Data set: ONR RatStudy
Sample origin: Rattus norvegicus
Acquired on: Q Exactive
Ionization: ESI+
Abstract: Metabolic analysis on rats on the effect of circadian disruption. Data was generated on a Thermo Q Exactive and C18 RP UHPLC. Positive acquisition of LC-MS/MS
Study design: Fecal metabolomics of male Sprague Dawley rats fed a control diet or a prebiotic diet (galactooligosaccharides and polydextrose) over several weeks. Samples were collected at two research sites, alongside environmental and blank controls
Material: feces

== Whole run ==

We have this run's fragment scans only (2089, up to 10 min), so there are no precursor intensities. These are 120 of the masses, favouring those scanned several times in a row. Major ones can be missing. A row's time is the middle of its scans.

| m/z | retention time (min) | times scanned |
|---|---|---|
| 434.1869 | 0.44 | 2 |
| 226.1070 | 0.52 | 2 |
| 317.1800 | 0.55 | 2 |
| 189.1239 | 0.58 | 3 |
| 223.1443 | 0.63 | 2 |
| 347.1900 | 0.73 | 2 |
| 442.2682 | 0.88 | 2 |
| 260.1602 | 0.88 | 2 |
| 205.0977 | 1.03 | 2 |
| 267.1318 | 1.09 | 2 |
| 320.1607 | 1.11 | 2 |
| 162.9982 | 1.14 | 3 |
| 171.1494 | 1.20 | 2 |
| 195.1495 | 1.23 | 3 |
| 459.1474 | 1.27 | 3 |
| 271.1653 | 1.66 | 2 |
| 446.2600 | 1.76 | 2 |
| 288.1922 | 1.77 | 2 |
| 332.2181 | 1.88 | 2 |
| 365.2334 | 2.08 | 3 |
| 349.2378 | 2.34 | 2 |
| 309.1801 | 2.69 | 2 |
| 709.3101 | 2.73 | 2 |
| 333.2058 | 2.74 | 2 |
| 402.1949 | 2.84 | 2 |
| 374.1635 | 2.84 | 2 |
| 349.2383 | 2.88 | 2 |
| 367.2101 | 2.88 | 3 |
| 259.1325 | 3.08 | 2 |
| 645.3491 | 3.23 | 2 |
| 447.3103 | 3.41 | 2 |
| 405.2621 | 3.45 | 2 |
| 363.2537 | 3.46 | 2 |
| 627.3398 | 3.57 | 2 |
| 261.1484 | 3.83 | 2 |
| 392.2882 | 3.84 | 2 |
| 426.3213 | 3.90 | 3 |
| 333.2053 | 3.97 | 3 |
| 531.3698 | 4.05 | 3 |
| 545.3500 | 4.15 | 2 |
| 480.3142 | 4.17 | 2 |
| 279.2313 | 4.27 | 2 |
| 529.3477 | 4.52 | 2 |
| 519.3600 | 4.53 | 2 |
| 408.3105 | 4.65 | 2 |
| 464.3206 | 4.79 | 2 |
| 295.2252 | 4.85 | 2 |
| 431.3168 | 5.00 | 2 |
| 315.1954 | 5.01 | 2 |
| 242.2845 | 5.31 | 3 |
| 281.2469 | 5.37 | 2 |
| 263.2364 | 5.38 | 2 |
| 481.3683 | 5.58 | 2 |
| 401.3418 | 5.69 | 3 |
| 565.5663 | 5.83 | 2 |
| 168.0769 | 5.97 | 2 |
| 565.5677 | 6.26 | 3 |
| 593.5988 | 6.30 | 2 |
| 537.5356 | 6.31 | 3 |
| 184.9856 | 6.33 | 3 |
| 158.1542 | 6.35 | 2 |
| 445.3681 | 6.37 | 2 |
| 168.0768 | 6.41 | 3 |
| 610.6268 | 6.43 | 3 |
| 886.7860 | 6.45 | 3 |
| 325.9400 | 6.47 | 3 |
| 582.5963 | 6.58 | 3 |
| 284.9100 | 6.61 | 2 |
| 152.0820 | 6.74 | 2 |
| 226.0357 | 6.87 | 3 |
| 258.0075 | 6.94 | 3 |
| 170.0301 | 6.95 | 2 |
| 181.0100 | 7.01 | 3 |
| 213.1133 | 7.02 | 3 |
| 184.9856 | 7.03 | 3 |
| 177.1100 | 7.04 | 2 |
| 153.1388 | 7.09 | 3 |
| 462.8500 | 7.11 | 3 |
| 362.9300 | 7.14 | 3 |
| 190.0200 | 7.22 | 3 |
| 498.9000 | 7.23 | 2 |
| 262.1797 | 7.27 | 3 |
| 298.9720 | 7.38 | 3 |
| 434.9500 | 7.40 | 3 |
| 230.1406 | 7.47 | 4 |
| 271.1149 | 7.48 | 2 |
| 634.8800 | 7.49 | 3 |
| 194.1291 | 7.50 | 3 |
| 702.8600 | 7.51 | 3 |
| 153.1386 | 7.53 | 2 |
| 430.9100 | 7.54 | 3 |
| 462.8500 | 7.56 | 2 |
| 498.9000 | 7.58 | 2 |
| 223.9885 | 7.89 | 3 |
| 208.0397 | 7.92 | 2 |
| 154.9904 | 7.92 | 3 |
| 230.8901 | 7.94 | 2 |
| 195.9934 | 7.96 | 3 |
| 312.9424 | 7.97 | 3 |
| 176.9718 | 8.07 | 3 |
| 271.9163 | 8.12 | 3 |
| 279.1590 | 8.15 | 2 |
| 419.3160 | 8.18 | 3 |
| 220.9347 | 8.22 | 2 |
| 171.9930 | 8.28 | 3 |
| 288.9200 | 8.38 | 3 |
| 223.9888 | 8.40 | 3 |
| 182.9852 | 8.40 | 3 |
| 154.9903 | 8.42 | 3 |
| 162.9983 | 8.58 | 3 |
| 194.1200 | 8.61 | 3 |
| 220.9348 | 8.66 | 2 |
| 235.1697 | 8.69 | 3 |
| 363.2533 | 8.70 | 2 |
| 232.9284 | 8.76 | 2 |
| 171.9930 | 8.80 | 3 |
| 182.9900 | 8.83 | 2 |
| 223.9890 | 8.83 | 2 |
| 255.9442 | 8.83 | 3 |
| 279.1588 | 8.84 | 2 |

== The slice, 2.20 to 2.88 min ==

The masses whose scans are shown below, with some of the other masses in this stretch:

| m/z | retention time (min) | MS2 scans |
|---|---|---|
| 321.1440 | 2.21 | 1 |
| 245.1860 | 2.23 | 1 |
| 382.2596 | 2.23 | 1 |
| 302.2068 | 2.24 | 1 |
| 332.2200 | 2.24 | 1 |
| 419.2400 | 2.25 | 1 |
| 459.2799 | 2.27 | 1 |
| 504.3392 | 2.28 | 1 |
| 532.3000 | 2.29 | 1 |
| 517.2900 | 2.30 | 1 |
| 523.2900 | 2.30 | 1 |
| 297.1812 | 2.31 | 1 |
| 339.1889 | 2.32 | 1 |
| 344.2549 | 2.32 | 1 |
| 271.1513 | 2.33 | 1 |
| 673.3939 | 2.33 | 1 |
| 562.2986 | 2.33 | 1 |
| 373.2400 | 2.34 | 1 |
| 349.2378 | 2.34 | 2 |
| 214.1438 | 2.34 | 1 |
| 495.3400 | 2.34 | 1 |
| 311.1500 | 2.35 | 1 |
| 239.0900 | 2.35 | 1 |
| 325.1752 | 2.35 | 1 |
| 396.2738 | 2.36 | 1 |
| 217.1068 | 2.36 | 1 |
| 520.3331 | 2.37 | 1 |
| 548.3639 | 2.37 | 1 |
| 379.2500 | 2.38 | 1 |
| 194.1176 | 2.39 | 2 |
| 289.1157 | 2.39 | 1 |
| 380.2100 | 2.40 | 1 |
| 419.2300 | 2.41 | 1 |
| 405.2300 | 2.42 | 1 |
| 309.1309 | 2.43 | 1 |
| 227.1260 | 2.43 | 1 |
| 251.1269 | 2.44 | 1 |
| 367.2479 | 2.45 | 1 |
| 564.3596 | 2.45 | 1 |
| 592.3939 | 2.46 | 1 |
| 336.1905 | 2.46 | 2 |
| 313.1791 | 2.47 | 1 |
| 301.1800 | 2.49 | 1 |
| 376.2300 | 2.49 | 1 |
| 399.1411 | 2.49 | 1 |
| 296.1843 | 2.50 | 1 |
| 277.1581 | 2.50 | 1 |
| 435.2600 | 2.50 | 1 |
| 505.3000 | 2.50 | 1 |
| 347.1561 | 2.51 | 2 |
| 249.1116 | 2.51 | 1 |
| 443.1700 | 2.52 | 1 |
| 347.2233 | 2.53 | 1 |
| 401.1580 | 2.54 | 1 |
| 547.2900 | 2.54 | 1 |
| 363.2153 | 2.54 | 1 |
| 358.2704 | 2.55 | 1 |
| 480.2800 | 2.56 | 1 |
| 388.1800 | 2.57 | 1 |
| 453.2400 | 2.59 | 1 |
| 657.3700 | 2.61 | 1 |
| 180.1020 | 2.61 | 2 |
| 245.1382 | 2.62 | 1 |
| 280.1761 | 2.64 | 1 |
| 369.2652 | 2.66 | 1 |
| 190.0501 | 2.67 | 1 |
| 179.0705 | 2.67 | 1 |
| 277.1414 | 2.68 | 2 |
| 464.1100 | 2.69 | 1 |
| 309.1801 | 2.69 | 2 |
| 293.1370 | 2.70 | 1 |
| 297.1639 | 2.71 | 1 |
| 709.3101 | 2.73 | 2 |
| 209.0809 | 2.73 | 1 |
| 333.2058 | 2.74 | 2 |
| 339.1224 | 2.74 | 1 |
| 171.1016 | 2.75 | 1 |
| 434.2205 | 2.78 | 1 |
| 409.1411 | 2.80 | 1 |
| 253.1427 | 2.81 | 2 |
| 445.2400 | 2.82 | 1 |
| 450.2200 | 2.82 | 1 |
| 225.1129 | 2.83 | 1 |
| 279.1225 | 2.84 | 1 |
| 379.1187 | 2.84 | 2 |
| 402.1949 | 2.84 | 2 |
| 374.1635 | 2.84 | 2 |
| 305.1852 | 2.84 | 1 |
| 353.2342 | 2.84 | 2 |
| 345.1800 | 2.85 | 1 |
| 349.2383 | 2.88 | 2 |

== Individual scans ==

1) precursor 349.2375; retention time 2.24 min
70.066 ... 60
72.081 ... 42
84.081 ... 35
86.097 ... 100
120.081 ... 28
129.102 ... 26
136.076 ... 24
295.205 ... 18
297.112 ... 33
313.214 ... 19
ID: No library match. No formula scored well. Mass differences fit 3 H2O to 295.205. Small ions: 120.081 C8H10N+, 86.097 C5H12N+, 84.081 C5H10N+, 72.081 C4H10N+, 70.066 C4H8N+.

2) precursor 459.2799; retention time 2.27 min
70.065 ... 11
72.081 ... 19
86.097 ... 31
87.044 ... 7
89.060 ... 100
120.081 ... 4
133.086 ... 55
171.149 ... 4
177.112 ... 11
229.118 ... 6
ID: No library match. No formula scored well. Small ions: 89.060 C4H9O2+, 87.044 C4H7O2+, 86.097 C5H12N+, 72.081 C4H10N+, 70.065 C4H8N+.

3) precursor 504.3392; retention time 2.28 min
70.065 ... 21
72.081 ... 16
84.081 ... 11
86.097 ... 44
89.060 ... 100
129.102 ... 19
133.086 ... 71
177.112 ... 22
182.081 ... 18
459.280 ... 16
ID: Ion formula probably C22H50NO11+. (p = 0.70).
Assigned peaks:
89.060 C4H9O2+
133.086 C6H13O3+
177.112 C8H17O4+
182.081 C9H12NO3+
459.280 C20H43O11+ (C2H7N lost)

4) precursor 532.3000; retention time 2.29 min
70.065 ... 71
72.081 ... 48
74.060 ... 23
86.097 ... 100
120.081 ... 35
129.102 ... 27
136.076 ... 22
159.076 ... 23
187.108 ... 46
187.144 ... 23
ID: Ion formula probably C23H42N5O9+. (p = 0.61).
Assigned peaks:
70.065 C4H8N+
72.081 C4H10N+
74.060 C3H8NO+
86.097 C5H12N+
120.081 C8H10N+
129.102 C6H13N2O+
136.076 C8H10NO+
159.076 C6H11N2O3+
187.108 C8H15N2O3+
187.144 C9H19N2O2+

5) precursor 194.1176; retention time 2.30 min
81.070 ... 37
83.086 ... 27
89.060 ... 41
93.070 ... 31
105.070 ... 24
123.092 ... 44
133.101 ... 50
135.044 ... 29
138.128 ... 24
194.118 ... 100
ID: Ion C11H16NO2+, likely [M+H]+ of C11H15NO2; structure open. (p = 0.72).
Ranked candidates for C11H15NO2 [M+H]+:
3,4-Methylenedioxy-N-methylamphetamine (MDMA), CNC(C)Cc1ccc2c(c1)OCO2, p=6%
spiro[bicyclo[2.2.1]heptane-2,3'-piperidine]-2',6'-dione, O=C1CCC2(CC3CCC2C3)C(=O)N1, p=5%
2-oxa-4-azatetracyclo[6.3.1.16,10.01,5]tridecan-3-one, O=C1NC2C3CC4CC(C3)CC2(C4)O1, p=5%
not listed, p=84%
Assigned peaks:
81.070 C6H9+ (C5H7NO2 lost)
83.086 C6H11+ (C5H5NO2 lost)
93.070 C7H9+ (C4H7NO2 lost)
105.070 C8H9+ (C3H7NO2 lost)
133.101 C10H13+ (CH3NO2 lost)
135.044 C8H7O2+ (C3H9N lost)
138.128 C9H16N+ (C2O2 lost)
194.118 C11H16NO2+ (precursor)

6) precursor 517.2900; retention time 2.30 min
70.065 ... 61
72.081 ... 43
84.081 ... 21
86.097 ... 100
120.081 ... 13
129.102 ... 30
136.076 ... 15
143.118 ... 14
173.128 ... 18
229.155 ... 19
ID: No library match. Candidate ion formulas, none certain: C28H41N2O7+ 0.12. Small ions: 120.081 C8H10N+, 86.097 C5H12N+, 84.081 C5H10N+, 72.081 C4H10N+, 70.065 C4H8N+.

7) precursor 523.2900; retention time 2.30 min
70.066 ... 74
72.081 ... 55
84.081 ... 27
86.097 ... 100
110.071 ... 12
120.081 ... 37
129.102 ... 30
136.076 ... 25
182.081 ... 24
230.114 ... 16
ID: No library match. No formula scored well. Small ions: 120.081 C8H10N+, 86.097 C5H12N+, 84.081 C5H10N+, 72.081 C4H10N+, 70.066 C4H8N+.

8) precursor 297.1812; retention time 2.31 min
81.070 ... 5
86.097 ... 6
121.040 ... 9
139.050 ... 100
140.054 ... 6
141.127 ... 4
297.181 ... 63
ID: Ion formula probably C15H25N2O4+. This ion alone may not settle the call. (p = 0.62).
Assigned peaks:
81.070 C6H9+
86.097 C5H12N+
121.040 C6H5N2O+ (C9H20O3 lost)
139.050 C6H7N2O2+ (C9H18O2 lost)
141.127 C9H17O+ (C6H8N2O3 lost)
297.181 C15H25N2O4+ (precursor)

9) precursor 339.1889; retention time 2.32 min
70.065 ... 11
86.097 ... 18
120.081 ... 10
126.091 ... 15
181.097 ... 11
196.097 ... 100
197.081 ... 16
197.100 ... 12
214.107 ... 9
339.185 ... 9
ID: Ion formula probably C17H27N2O5+. This scan alone may not settle the call. (p = 0.56).
Assigned peaks:
70.065 C4H8N+
86.097 C5H12N+
120.081 C8H10N+
126.091 C7H12NO+
181.097 C9H13N2O2+ (C8H14O3 lost)
196.097 C10H14NO3+ (C7H13NO2 lost)
197.081 C10H13O4+ (C7H14N2O lost)
214.107 C10H16NO4+ (C7H11NO lost)

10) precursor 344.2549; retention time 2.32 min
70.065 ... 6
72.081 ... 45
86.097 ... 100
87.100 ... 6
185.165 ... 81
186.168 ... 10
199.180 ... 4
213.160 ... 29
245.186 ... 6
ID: Ion C17H34N3O4+, likely [M+H]+ of C17H33N3O4; structure open. (p = 0.99).
Ranked candidates for C17H33N3O4 [M+H]+:
Val-Ile-Ile, CCC(C)C(NC(=O)C(NC(=O)C(N)C(C)C)C(C)CC)C(=O)O, p=6%
Val-Ile-Leu, CCC(C)C(NC(=O)C(N)C(C)C)C(=O)NC(CC(C)C)C(=O)O, p=4%
Val-Leu-Ile, CCC(C)C(NC(=O)C(CC(C)C)NC(=O)C(N)C(C)C)C(=O)O, p=3%
not listed, p=87%
Assigned peaks:
70.065 C4H8N+
72.081 C4H10N+
86.097 C5H12N+
185.165 C10H21N2O+ (C7H13NO3 lost)
199.180 C11H23N2O+ (C6H11NO3 lost)
213.160 C11H21N2O2+ (C6H13NO2 lost)
245.186 C12H25N2O3+ (C5H9NO lost)

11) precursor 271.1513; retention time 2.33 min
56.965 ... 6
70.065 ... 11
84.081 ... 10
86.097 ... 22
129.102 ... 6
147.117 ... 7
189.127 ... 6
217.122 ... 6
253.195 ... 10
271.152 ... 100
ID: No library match. No formula scored well. Small ions: 147.117 C11H15+, 86.097 C5H12N+, 84.081 C5H10N+, 70.065 C4H8N+.

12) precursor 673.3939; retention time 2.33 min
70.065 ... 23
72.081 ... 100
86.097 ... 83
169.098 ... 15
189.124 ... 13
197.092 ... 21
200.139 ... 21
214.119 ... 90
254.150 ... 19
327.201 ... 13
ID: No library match. No formula scored well. Small ions: 86.097 C5H12N+, 72.081 C4H10N+, 70.065 C4H8N+.

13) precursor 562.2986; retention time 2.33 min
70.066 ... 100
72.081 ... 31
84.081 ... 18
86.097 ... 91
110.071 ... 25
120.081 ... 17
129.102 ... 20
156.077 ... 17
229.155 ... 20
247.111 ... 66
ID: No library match. No formula scored well. Small ions: 120.081 C8H10N+, 86.097 C5H12N+, 84.081 C5H10N+, 72.081 C4H10N+, 70.066 C4H8N+.

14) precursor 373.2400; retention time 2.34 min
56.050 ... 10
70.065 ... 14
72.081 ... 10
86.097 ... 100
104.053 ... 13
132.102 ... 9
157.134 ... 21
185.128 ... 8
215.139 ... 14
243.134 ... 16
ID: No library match. No formula scored well. Small ions: 86.097 C5H12N+, 72.081 C4H10N+, 70.065 C4H8N+, 56.050 C3H6N+.

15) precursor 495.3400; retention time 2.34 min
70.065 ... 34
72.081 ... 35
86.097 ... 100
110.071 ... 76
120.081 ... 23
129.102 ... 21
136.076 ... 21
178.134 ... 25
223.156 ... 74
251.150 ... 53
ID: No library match. No formula scored well. Small ions: 120.081 C8H10N+, 86.097 C5H12N+, 72.081 C4H10N+, 70.065 C4H8N+.

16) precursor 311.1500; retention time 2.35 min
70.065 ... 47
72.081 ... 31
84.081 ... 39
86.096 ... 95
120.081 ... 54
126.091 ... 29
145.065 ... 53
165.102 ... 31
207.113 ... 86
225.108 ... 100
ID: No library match. No formula scored well. Small ions: 120.081 C8H10N+, 86.096 C5H12N+, 84.081 C5H10N+, 72.081 C4H10N+, 70.065 C4H8N+.

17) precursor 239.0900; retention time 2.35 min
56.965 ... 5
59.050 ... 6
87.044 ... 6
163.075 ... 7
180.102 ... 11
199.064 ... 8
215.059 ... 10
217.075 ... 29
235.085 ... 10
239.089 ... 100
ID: Ion formula probably C10H16NaO5+. This scan alone may not settle the call.

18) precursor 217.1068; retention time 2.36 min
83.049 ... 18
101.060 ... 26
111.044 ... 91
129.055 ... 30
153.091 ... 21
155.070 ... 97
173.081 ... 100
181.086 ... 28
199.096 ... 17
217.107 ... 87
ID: [M+H]+ of C10H16O5; a weak lead is Lactone G (AA-DEG), O=C1CCCCC(=O)OCCOCCO1 or something close to it. (p = 0.60).
Ranked candidates for C10H16O5 [M+H]+:
Lactone G (AA-DEG), O=C1CCCCC(=O)OCCOCCO1, p=48%
not listed, p=52%
Assigned peaks:
83.049 C5H7O+ (C5H10O4 lost)
101.060 C5H9O2+ (C5H8O3 lost)
111.044 C6H7O2+ (C4H10O3 lost)
129.055 C6H9O3+ (C4H8O2 lost)
153.091 C9H13O2+ (CH2O2 + H2O lost)
155.070 C8H11O3+ (C2H6O2 lost)
173.081 C8H13O4+ (C2H4O lost)
181.086 C10H13O3+ (2 H2O lost)
199.096 C10H15O4+ (H2O lost)
217.107 C10H17O5+ (precursor)

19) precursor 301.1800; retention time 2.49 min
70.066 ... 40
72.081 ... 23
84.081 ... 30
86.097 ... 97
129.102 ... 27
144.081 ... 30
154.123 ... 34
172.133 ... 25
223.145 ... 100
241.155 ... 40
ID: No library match. No formula scored well. Small ions: 86.097 C5H12N+, 84.081 C5H10N+, 72.081 C4H10N+, 70.066 C4H8N+.

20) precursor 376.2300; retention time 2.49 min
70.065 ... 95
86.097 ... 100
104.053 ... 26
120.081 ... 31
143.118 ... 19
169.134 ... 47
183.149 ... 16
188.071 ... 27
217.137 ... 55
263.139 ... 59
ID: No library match. No formula scored well. Small ions: 120.081 C8H10N+, 86.097 C5H12N+, 70.065 C4H8N+.

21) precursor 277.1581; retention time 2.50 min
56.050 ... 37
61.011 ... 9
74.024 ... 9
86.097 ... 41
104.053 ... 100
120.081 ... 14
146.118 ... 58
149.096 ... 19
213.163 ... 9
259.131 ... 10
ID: Ion C12H25N2O3S+, likely [M+H]+ of C12H24N2O3S; structure open. (p = 0.94).
Ranked candidates for C12H24N2O3S [M+H]+:
COC(=O)C(CC(C)C)NC(=O)C(N)CCSC (in silico), p=18%
not listed, p=82%
Assigned peaks:
56.050 C3H6N+
61.011 C2H5S+
74.024 C2H4NO2+
86.097 C5H12N+ (C7H13NO3S lost)
104.053 C4H10NS+ (C8H15NO3 lost)
120.081 C8H10N+
146.118 C7H16NO2+ (C5H9NOS lost)
149.096 C10H13O+

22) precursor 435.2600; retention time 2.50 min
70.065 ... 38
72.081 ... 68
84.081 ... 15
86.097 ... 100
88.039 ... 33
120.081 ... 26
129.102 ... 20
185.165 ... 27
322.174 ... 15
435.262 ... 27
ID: Ion C22H35N4O5+, likely [M+H]+ of C22H34N4O5; structure open. (p = 0.97).
Assigned peaks:
70.065 C4H8N+
72.081 C4H10N+
84.081 C5H10N+
86.097 C5H12N+
88.039 C3H6NO2+
120.081 C8H10N+
129.102 C6H13N2O+
185.165 C10H21N2O+
322.174 C16H24N3O4+ (C6H11NO lost)
435.262 C22H35N4O5+ (precursor)

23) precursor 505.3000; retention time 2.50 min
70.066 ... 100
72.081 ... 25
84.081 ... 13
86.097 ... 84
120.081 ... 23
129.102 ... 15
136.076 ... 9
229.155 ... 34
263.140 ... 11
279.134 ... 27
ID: Ion C26H41N4O6+, likely [M+H]+ of C26H40N4O6; structure open. (p = 0.83).
Assigned peaks:
70.066 C4H8N+
72.081 C4H10N+
84.081 C5H10N+
86.097 C5H12N+
120.081 C8H10N+
129.102 C6H13N2O+
136.076 C8H10NO+
229.155 C11H21N2O3+
263.140 C14H19N2O3+
279.134 C14H19N2O4+

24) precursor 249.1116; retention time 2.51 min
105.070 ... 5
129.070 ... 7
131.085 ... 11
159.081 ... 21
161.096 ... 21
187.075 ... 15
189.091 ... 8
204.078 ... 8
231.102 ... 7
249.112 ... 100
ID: Ion formula C14H17O4+; adduct and structure open. (p = 0.94).
Assigned peaks:
105.070 C8H9+ (C6H8O4 lost)
129.070 C10H9+ (C4H8O4 lost)
131.085 C10H11+ (C4H6O4 lost)
159.081 C11H11O+ (C3H6O3 lost)
161.096 C11H13O+ (C3H4O3 lost)
187.075 C12H11O2+ (C2H6O2 lost)
189.091 C12H13O2+ (C2H4O2 lost)
204.078 C12H12O3+•
231.102 C14H15O3+ (H2O lost)
249.112 C14H17O4+ (precursor)

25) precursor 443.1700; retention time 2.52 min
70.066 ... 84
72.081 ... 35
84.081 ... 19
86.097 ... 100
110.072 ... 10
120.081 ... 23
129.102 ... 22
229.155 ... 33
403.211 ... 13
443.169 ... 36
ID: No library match. No formula scored well. Small ions: 120.081 C8H10N+, 86.097 C5H12N+, 84.081 C5H10N+, 72.081 C4H10N+, 70.066 C4H8N+.

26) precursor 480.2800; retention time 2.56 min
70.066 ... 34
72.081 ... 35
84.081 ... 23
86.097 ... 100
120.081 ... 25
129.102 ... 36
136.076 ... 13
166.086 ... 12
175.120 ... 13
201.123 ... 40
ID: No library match. No formula scored well. Small ions: 120.081 C8H10N+, 86.097 C5H12N+, 84.081 C5H10N+, 72.081 C4H10N+, 70.066 C4H8N+.

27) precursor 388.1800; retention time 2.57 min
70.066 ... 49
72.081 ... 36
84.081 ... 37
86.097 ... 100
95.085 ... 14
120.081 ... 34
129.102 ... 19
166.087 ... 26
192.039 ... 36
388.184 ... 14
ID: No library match. No formula scored well. Small ions: 120.081 C8H10N+, 95.085 C7H11+, 86.097 C5H12N+, 84.081 C5H10N+, 72.081 C4H10N+, 70.066 C4H8N+.

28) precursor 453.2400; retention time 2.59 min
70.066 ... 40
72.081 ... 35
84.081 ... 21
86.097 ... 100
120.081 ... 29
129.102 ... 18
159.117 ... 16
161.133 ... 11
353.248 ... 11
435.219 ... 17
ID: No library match. No formula scored well. Small ions: 161.133 C12H17+, 159.117 C12H15+, 120.081 C8H10N+, 86.097 C5H12N+, 84.081 C5H10N+, 72.081 C4H10N+, 70.066 C4H8N+.

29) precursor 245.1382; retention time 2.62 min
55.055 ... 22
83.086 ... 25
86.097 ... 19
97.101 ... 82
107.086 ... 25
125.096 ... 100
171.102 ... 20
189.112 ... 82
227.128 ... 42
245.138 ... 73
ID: Formula only (level 4): ion C12H21O5+; adduct uncertain.
Assigned peaks:
55.055 C4H7+ (C8H14O5 lost)
83.086 C6H11+ (C6H10O5 lost)
97.101 C7H13+ (C5H8O5 lost)
107.086 C8H11+ (C4H10O5 lost)
125.096 C8H13O+ (C4H8O4 lost)
171.102 C9H15O3+ (C3H6O2 lost)
189.112 C9H17O4+ (C3H4O lost)
227.128 C12H19O4+ (H2O lost)
245.138 C12H21O5+ (precursor)

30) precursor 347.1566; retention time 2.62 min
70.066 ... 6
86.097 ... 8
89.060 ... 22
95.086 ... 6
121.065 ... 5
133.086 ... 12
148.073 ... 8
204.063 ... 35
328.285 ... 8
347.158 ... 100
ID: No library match. No formula scored well. Small ions: 95.086 C7H11+, 89.060 C4H9O2+, 86.097 C5H12N+, 70.066 C4H8N+.

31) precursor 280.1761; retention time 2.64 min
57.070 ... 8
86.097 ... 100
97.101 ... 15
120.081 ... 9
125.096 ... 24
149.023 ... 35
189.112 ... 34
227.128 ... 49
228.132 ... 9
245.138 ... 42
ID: Ion formula C12H26NO6+; adduct and structure open. (p = 1.00).
Assigned peaks:
57.070 C4H9+
97.101 C7H13+ (C5H13NO6 lost)
125.096 C8H13O+
189.112 C9H17O4+ (C3H9NO2 lost)
227.128 C12H19O4+ (2 H2O + NH3 lost)
245.138 C12H21O5+ (H2O + NH3 lost)

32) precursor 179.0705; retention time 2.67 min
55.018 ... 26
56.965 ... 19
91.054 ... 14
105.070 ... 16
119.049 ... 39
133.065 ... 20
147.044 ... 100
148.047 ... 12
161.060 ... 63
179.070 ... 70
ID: C10H10O3, seen as [M+H]+. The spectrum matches Coniferyl aldehyde, COc1cc(C=CC=O)ccc1O (MSI level 2). Regioisomers cannot be ruled out by MS2.
Assigned peaks:
55.018 C3H3O+ (C7H8O2 lost)
91.054 C7H7+ benzyl/tropylium
105.070 C8H9+ (C2H2O3 lost)
119.049 C8H7O+ (C2H4O2 lost)
133.065 C9H9O+ (CH2O2 lost)
147.044 C9H7O2+ coumaroyl acylium
161.060 C10H9O2+ (H2O lost)
179.070 C10H11O3+ (precursor)

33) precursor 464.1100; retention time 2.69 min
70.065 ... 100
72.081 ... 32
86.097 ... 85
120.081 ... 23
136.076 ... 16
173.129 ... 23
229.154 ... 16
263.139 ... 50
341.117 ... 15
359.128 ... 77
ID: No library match. No formula scored well. Small ions: 120.081 C8H10N+, 86.097 C5H12N+, 72.081 C4H10N+, 70.065 C4H8N+.

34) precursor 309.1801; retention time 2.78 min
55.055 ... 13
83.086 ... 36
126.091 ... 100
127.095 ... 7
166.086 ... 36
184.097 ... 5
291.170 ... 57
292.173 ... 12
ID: Ion formula probably C19H26NaO2+. This ion alone may not settle the call. Much of the strong signal is not assigned to this ion.

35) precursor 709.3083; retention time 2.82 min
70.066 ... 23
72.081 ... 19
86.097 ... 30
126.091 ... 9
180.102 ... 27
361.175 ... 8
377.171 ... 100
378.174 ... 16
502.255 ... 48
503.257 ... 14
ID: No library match. No formula scored well. Small ions: 86.097 C5H12N+, 72.081 C4H10N+, 70.066 C4H8N+.

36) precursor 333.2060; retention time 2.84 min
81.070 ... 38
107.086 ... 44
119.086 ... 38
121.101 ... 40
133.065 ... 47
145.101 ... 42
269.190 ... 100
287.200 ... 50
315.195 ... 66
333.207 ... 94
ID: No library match. No formula scored well. Mass differences fit H2O to 315.195, CH2O2 to 287.200, CH2O2 + H2O to 269.190. Small ions: 145.101 C11H13+, 121.101 C9H13+, 119.086 C9H11+, 107.086 C8H11+, 81.070 C6H9+.

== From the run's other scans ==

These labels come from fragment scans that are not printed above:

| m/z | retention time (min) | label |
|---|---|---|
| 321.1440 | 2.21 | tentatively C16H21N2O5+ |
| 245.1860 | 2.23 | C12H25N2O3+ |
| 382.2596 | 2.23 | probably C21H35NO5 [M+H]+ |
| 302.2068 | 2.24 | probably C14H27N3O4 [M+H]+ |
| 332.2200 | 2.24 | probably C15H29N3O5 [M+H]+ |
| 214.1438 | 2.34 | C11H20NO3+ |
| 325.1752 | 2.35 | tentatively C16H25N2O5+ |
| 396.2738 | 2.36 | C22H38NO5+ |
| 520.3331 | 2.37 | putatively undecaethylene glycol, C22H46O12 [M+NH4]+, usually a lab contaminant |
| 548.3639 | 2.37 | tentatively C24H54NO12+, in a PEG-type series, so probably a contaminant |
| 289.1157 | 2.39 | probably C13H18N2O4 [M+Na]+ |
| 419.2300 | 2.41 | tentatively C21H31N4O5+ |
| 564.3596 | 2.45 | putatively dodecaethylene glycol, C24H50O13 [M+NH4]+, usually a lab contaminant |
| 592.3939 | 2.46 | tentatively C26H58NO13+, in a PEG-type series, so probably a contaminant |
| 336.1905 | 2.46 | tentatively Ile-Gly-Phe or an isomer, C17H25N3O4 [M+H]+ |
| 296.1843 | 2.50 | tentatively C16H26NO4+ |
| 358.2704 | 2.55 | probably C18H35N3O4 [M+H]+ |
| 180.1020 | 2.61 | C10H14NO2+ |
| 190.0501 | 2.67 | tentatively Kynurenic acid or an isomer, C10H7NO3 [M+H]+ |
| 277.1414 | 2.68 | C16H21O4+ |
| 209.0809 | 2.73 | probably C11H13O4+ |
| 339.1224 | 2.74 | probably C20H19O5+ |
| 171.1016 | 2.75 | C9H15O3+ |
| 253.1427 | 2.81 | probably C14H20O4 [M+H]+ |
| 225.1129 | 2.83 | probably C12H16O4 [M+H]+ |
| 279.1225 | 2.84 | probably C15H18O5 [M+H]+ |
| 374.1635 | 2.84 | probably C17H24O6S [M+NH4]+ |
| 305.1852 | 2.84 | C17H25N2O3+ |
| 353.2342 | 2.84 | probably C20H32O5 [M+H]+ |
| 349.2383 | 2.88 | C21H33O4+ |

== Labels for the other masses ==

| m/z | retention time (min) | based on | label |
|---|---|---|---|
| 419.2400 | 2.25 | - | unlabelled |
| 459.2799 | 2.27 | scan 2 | unlabelled |
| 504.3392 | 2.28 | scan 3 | tentatively C22H50NO11+, in a PEG-type series, so probably a contaminant |
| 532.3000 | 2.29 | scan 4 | tentatively C23H42N5O9+ |
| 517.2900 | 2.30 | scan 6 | unlabelled |
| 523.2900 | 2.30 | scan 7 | unlabelled |
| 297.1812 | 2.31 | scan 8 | tentatively C15H25N2O4+ |
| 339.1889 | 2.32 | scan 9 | tentatively C17H27N2O5+ |
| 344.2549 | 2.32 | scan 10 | probably C17H33N3O4 [M+H]+ |
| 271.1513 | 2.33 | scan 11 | unlabelled |
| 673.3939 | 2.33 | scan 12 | unlabelled |
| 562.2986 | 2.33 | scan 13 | unlabelled |
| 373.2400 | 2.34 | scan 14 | unlabelled |
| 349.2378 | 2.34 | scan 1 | unlabelled |
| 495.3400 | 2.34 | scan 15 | unlabelled |
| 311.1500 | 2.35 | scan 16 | unlabelled |
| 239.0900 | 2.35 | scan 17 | tentatively C10H16NaO5+ |
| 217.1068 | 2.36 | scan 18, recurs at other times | tentatively Lactone G (AA-DEG) or an isomer, C10H16O5 [M+H]+, usually a lab contaminant (perhaps background, or a peak's tail) |
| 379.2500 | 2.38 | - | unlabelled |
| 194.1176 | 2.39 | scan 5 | probably C11H15NO2 [M+H]+ |
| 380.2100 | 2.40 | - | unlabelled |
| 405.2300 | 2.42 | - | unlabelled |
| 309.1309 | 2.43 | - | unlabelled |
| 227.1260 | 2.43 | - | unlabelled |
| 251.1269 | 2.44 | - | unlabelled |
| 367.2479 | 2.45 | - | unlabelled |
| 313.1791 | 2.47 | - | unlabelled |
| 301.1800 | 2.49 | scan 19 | unlabelled |
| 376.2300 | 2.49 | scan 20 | unlabelled |
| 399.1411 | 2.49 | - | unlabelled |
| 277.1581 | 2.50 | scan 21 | probably C12H24N2O3S [M+H]+ |
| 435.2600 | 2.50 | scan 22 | probably C22H34N4O5 [M+H]+ |
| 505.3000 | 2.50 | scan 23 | probably C26H40N4O6 [M+H]+ |
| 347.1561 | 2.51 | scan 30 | unlabelled |
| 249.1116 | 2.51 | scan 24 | C14H17O4+ |
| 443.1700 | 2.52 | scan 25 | unlabelled |
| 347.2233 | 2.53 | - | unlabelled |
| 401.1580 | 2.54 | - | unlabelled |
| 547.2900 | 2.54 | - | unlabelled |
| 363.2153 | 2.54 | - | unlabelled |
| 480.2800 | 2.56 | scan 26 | unlabelled |
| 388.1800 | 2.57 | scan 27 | unlabelled |
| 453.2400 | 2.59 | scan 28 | unlabelled |
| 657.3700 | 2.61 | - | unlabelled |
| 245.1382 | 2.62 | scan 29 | C12H21O5+ |
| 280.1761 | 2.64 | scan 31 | C12H26NO6+ |
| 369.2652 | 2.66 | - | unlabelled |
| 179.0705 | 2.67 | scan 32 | putatively Coniferyl aldehyde, C10H10O3 [M+H]+ |
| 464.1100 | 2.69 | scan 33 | unlabelled |
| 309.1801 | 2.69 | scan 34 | tentatively C19H26NaO2+ (the spectrum may be mixed) |
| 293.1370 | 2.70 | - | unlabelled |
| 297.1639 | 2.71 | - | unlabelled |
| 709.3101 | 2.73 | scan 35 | unlabelled |
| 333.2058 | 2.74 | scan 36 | unlabelled |
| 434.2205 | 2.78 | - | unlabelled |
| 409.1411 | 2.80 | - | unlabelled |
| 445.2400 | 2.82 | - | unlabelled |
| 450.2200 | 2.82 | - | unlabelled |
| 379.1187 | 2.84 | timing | probably [M+Na]+ of the molecule that gives 374.1635 (C17H24O6S) |
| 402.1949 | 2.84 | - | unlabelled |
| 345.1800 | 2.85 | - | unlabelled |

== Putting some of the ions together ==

- At 2.84 min, 2 masses probably come from one molecule, C17H24O6S: 374.1635 [M+NH4]+ and 379.1187 [M+Na]+.